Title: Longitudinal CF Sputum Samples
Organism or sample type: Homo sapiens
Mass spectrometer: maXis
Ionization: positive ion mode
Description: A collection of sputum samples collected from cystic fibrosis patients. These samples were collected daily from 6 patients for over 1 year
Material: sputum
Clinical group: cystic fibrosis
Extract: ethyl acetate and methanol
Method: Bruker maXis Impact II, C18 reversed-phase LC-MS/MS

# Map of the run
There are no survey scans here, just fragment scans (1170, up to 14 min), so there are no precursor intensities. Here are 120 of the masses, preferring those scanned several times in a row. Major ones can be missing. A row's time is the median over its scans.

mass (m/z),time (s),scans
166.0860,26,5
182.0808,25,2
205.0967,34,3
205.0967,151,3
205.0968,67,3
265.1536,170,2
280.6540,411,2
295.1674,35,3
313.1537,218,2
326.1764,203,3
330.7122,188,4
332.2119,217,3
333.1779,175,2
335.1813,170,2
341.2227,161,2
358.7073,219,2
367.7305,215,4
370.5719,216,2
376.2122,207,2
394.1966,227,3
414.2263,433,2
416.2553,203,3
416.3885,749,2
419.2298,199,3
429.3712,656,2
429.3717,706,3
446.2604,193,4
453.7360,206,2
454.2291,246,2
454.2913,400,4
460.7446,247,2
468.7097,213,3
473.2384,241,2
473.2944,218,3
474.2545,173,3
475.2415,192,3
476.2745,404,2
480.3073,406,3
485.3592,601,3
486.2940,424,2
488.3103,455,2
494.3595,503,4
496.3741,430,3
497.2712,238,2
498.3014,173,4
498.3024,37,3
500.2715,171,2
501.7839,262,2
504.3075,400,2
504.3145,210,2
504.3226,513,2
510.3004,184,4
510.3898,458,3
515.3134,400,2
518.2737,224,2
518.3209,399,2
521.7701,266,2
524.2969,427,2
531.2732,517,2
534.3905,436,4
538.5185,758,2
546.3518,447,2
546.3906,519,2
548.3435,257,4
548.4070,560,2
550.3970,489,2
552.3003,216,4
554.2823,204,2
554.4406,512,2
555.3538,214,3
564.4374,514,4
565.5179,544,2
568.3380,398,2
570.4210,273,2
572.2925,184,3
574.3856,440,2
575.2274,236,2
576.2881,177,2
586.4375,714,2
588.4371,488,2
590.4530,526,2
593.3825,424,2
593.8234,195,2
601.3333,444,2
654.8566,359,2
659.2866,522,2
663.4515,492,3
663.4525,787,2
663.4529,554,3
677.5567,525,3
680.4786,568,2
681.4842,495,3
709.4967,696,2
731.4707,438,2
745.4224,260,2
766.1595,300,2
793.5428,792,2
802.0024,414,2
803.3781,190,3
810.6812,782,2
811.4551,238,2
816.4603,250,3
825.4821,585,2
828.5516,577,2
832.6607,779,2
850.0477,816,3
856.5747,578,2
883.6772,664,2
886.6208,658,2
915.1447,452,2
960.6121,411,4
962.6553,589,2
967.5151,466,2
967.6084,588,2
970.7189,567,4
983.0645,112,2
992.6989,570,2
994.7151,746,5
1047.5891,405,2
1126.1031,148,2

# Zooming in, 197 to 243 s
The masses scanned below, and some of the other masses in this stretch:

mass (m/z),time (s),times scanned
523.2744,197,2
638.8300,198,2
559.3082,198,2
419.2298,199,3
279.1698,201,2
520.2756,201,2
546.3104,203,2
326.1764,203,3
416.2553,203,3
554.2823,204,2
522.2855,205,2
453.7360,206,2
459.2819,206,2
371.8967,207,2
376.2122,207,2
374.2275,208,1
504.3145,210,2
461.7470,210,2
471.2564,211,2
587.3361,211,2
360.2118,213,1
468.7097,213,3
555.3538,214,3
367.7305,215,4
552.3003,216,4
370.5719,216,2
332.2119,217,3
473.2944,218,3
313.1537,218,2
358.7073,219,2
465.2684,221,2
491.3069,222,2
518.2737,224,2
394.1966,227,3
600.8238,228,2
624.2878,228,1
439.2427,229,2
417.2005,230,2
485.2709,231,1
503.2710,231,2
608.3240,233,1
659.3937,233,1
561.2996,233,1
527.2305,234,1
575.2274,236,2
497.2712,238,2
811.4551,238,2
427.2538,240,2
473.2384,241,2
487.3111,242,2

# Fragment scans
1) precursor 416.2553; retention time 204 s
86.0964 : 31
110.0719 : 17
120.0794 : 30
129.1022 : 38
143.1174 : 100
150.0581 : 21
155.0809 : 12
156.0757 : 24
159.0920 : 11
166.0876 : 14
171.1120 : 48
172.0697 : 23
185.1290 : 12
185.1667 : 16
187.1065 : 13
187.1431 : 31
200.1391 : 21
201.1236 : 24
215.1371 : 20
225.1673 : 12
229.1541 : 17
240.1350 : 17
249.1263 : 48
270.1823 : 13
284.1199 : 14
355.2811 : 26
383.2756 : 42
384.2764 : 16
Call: Small ions: 155.0809 C7H11N2O2+, 143.1174 C7H15N2O+, 129.1022 C6H13N2O+, 86.0964 C5H12N+.

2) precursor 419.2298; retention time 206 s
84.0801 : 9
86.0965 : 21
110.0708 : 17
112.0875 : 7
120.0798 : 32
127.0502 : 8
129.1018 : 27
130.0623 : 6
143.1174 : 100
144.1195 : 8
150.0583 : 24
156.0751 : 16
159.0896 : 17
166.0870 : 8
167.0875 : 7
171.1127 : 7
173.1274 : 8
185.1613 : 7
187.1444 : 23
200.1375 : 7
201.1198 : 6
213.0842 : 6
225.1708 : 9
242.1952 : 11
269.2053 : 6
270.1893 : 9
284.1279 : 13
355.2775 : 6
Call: Small ions: 171.1127 C8H15N2O2+, 143.1174 C7H15N2O+, 129.1018 C6H13N2O+, 127.0502 C5H7N2O2+, 110.0708 C5H8N3+, 86.0965 C5H12N+, 84.0801 C5H10N+.

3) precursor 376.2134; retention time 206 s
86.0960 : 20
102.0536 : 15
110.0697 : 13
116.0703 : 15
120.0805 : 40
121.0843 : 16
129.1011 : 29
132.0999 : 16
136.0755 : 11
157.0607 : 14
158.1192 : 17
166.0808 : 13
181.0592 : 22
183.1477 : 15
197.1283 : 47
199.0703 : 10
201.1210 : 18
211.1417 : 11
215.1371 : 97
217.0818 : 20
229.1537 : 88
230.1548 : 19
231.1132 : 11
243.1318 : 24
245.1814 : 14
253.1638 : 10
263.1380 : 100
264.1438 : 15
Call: Small ions: 157.0607 C6H9N2O3+, 136.0755 C8H10NO+, 120.0805 C8H10N+, 116.0703 C5H10NO2+, 86.0960 C5H12N+.

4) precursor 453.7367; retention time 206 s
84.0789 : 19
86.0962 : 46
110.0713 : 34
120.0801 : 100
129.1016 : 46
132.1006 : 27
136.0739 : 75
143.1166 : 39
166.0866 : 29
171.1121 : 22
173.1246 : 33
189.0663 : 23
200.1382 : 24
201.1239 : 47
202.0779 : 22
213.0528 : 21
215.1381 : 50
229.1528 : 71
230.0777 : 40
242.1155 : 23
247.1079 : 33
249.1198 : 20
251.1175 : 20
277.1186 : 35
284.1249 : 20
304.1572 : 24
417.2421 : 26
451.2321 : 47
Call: Small ions: 171.1121 C8H15N2O2+, 129.1016 C6H13N2O+, 120.0801 C8H10N+, 110.0713 C5H8N3+, 86.0962 C5H12N+.

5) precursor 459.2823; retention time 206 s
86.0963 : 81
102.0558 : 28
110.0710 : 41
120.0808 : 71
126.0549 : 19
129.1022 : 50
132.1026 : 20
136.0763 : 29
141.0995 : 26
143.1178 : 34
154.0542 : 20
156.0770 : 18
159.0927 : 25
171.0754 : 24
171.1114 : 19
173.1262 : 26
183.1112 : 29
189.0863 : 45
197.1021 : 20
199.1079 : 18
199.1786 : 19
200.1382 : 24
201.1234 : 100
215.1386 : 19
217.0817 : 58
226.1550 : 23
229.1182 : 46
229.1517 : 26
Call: Small ions: 143.1178 C7H15N2O+, 129.1022 C6H13N2O+, 126.0549 C6H8NO2+, 120.0808 C8H10N+, 110.0710 C5H8N3+, 86.0963 C5H12N+.

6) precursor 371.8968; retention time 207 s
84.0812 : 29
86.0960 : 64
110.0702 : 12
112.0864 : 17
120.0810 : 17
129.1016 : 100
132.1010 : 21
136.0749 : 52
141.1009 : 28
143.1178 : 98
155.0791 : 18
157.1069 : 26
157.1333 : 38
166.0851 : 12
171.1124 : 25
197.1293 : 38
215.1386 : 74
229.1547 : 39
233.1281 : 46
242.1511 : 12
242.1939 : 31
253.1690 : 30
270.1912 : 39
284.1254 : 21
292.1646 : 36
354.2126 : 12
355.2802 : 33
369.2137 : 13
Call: Small ions: 171.1124 C8H15N2O2+, 157.1333 C8H17N2O+, 143.1178 C7H15N2O+, 129.1016 C6H13N2O+, 120.0810 C8H10N+, 112.0864 C5H10N3+, 86.0960 C5H12N+.

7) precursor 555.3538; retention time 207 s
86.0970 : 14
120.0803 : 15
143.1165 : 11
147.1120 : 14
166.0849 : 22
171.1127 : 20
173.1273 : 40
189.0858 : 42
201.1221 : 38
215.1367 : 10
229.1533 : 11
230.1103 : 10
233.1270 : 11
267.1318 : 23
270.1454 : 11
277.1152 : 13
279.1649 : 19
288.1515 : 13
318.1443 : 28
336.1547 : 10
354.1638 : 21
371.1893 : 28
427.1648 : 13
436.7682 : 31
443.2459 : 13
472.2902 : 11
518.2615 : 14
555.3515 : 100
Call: Small ions: 171.1127 C8H15N2O2+, 147.1120 C6H15N2O2+, 120.0803 C8H10N+.

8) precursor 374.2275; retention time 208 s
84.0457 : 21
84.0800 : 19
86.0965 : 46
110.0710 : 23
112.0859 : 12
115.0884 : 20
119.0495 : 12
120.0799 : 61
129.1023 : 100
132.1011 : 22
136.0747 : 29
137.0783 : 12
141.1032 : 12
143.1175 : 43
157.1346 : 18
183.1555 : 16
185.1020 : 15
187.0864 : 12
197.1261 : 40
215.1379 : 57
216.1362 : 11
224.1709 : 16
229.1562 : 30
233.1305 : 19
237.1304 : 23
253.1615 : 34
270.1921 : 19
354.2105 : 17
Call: Likely formula C17H31N3O6 ([M+H]+, ion C17H32N3O6+).
Assigned peaks:
- 229.1562 C14H19N3+•
- 215.1379 C10H19N2O3+
- 187.0864 C11H11N2O+
- 143.1175 C7H15N2O+
- 136.0747 C8H10NO+
- 132.1011 C6H14NO2+
- 129.1023 C6H13N2O+
- 120.0799 C8H10N+
- 119.0495 C8H7O+
- 112.0859 C5H10N3+
- 110.0710 C5H8N3+
- 86.0965 C5H12N+
- 84.0800 C5H10N+

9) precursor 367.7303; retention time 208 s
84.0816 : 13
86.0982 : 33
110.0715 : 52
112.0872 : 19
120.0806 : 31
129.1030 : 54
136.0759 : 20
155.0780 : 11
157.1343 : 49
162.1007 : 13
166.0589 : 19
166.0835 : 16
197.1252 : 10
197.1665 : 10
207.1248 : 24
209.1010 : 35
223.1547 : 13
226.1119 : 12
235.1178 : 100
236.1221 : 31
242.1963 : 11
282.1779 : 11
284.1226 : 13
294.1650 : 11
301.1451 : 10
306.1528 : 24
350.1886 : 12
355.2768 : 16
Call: Small ions: 136.0759 C8H10NO+, 120.0806 C8H10N+.

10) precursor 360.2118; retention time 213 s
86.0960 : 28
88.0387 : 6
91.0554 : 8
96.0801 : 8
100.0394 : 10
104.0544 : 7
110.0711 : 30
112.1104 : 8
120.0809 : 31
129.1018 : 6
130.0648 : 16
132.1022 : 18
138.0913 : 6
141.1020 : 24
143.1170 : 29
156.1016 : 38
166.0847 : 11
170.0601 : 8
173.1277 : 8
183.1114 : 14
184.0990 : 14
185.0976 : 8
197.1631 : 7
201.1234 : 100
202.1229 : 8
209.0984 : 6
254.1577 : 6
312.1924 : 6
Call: Likely formula C16H29N3O6 ([M+H]+, ion C16H30N3O6+).
Assigned peaks:
- 202.1229 C13H16NO+
- 201.1234 C9H17N2O3+
- 184.0990 C12H12N2+•
- 183.1114 C9H15N2O2+
- 173.1277 C8H17N2O2+
- 170.0601 C11H8NO+
- 156.1016 C8H14NO2+
- 143.1170 C7H15N2O+
- 141.1020 C7H13N2O+
- 138.0913 C8H12NO+
- 132.1022 C6H14NO2+
- 130.0648 C9H8N+
- 129.1018 C6H13N2O+
- 120.0809 C8H10N+
- 110.0711 C5H8N3+
- 100.0394 C4H6NO2+
- 96.0801 C6H10N+
- 88.0387 C3H6NO2+
- 86.0960 C5H12N+

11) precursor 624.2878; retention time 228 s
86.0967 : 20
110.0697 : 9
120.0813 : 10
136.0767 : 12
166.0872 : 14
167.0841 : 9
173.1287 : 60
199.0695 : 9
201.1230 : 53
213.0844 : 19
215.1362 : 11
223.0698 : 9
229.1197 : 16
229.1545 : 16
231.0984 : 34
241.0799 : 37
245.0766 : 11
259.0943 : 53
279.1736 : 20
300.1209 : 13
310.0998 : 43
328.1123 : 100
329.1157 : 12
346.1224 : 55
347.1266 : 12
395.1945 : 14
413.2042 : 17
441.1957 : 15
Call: Likely formula C28H41N5O11 ([M+H]+, ion C28H42N5O11+).
Assigned peaks:
- 441.1957 C19H29N4O8+
- 300.1209 C15H16N4O3+•
- 279.1736 C20H23O+
- 259.0943 C13H13N3O3+•
- 245.0766 C9H13N2O6+
- 241.0799 C8H11N5O4+•
- 229.1545 C11H21N2O3+
- 229.1197 C13H15N3O+•
- 201.1230 C9H17N2O3+
- 173.1287 C8H17N2O2+
- 120.0813 C8H10N+
- 86.0967 C5H12N+
Possible structures for C28H41N5O11 [M+H]+ (probability):
- 7% CCC(C)C(NC(=O)C(CO)NC(=O)C(CCC(=O)O)NC(=O)C(N)CCC(=O)O)C(=O)NC(Cc1ccccc1)C(=O)O (in silico)
- 3% CC(C)CC(NC(=O)C(CO)NC(=O)C(CCC(=O)O)NC(=O)C(N)CCC(=O)O)C(=O)NC(Cc1ccccc1)C(=O)O (in silico)
- 90% something else

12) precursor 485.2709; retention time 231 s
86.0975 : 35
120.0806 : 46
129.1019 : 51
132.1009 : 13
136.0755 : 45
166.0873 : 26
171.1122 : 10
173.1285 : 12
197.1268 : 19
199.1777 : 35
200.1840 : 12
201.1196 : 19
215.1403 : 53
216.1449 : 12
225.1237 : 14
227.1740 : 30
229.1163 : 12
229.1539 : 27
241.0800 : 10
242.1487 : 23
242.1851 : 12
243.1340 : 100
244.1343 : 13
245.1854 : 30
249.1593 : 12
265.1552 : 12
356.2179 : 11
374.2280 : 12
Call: Small ions: 173.1285 C8H17N2O2+, 171.1122 C8H15N2O2+, 136.0755 C8H10NO+, 129.1019 C6H13N2O+, 120.0806 C8H10N+.

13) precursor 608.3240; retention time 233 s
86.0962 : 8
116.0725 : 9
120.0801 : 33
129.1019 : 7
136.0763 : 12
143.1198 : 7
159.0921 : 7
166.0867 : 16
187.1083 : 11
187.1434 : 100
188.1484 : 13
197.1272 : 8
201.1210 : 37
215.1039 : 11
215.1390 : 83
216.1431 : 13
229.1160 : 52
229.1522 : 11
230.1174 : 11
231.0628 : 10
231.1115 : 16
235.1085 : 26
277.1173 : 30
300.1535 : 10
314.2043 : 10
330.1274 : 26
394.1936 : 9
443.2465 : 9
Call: Small ions: 129.1019 C6H13N2O+, 120.0801 C8H10N+, 86.0962 C5H12N+.

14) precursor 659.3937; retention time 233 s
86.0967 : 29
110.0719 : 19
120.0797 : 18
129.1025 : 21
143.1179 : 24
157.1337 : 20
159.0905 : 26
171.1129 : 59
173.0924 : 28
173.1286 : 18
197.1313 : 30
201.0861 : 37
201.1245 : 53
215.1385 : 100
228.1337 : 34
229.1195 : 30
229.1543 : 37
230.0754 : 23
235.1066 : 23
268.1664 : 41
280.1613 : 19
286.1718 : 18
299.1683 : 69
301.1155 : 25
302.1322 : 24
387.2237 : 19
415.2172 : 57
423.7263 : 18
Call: Small ions: 173.1286 C8H17N2O2+, 171.1129 C8H15N2O2+, 157.1337 C8H17N2O+, 143.1179 C7H15N2O+, 129.1025 C6H13N2O+, 86.0967 C5H12N+.

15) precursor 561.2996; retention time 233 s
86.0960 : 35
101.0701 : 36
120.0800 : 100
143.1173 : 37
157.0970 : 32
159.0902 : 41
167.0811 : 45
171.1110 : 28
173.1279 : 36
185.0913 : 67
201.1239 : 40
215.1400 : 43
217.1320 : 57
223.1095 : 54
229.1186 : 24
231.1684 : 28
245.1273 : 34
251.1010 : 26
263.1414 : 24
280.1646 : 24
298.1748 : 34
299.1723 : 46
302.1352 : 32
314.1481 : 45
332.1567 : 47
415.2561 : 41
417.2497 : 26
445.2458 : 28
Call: Small ions: 173.1279 C8H17N2O2+, 167.0811 C8H11N2O2+, 157.0970 C7H13N2O2+, 143.1173 C7H15N2O+, 120.0800 C8H10N+, 101.0701 C4H9N2O+, 86.0960 C5H12N+. Candidate ion formulas, none certain: C25H42N6NaO7+, score 0.08.

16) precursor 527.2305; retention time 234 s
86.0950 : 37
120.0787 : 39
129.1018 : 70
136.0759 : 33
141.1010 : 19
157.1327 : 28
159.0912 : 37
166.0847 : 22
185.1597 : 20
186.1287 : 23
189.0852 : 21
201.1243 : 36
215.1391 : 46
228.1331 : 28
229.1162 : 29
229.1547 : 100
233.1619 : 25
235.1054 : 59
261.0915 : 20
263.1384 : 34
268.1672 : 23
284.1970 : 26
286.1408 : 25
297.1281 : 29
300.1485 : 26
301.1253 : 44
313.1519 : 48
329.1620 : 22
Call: Small ions: 159.0912 C10H11N2+, 136.0759 C8H10NO+, 129.1018 C6H13N2O+.

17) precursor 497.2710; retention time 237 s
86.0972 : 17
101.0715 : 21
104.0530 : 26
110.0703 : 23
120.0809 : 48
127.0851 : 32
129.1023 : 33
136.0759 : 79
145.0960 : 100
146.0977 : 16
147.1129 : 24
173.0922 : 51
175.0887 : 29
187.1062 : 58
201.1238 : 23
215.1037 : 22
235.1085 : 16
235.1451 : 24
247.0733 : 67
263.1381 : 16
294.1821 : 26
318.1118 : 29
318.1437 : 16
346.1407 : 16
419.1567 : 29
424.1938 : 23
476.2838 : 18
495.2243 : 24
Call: Small ions: 173.0922 C7H13N2O3+, 147.1129 C6H15N2O2+, 136.0759 C8H10NO+, 129.1023 C6H13N2O+, 120.0809 C8H10N+.

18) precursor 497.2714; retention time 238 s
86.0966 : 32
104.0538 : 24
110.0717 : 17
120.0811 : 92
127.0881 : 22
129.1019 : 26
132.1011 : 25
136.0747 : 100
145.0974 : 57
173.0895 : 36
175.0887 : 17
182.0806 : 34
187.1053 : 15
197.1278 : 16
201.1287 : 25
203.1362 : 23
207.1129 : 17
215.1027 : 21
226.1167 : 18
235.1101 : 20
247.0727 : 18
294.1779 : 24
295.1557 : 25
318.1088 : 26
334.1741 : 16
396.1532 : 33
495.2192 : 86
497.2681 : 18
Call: Small ions: 129.1019 C6H13N2O+, 86.0966 C5H12N+.

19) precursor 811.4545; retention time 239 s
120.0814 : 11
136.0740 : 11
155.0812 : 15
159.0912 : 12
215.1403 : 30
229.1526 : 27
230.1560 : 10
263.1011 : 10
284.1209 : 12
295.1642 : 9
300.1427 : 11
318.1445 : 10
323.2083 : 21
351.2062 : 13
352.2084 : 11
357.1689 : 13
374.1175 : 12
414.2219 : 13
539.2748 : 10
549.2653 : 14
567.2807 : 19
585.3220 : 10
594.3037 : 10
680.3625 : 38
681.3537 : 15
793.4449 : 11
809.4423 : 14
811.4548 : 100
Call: Neutral losses: H2O to 793.4449. Small ions: 159.0912 C10H11N2+, 155.0812 C7H11N2O2+.

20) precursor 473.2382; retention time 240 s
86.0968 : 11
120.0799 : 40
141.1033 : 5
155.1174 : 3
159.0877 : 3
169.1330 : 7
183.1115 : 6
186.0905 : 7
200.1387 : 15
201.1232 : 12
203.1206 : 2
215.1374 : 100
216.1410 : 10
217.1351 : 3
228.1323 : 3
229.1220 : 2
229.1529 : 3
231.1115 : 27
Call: Ion formula C24H33N4O6+; adduct and structure open.

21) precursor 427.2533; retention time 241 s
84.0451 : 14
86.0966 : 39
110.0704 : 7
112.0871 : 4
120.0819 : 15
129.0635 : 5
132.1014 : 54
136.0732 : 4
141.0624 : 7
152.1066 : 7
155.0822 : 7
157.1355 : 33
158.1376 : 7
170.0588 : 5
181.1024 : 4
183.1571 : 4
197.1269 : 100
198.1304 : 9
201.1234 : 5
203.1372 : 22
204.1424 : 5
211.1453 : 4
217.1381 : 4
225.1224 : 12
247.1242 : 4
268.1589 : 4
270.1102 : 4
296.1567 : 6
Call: Ion formula probably C20H35N4O6+. A better scan would help confirm this.

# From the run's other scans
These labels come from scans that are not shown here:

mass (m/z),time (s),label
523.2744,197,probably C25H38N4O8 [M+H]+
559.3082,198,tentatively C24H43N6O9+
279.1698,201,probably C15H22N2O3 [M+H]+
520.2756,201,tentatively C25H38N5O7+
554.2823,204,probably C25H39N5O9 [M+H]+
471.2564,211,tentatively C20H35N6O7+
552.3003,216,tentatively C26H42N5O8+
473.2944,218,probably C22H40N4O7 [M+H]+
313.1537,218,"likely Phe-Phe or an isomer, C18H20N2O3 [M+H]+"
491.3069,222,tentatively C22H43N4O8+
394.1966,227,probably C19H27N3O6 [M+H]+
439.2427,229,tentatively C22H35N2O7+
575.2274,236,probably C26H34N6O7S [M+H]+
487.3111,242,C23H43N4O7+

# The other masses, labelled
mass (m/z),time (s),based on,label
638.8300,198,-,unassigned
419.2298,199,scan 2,unassigned
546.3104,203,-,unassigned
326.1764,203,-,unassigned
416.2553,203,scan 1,unassigned
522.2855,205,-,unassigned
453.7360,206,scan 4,unassigned
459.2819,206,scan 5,unassigned
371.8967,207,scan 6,unassigned
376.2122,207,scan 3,unassigned
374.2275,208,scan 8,probably C17H31N3O6 [M+H]+
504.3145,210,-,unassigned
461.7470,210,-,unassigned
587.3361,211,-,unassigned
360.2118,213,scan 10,probably C16H29N3O6 [M+H]+
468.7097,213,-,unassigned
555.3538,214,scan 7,unassigned
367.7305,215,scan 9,unassigned
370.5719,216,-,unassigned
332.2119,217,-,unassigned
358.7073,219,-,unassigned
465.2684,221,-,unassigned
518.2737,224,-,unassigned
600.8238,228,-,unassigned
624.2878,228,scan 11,probably C28H41N5O11 [M+H]+
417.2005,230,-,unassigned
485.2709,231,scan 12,unassigned
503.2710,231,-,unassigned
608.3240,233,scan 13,unassigned
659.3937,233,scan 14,unassigned
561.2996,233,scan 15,unassigned
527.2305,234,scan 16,unassigned
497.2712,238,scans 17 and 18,unassigned
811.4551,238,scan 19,unassigned
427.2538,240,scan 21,tentatively C20H35N4O6+
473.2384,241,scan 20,probably C24H33N4O6+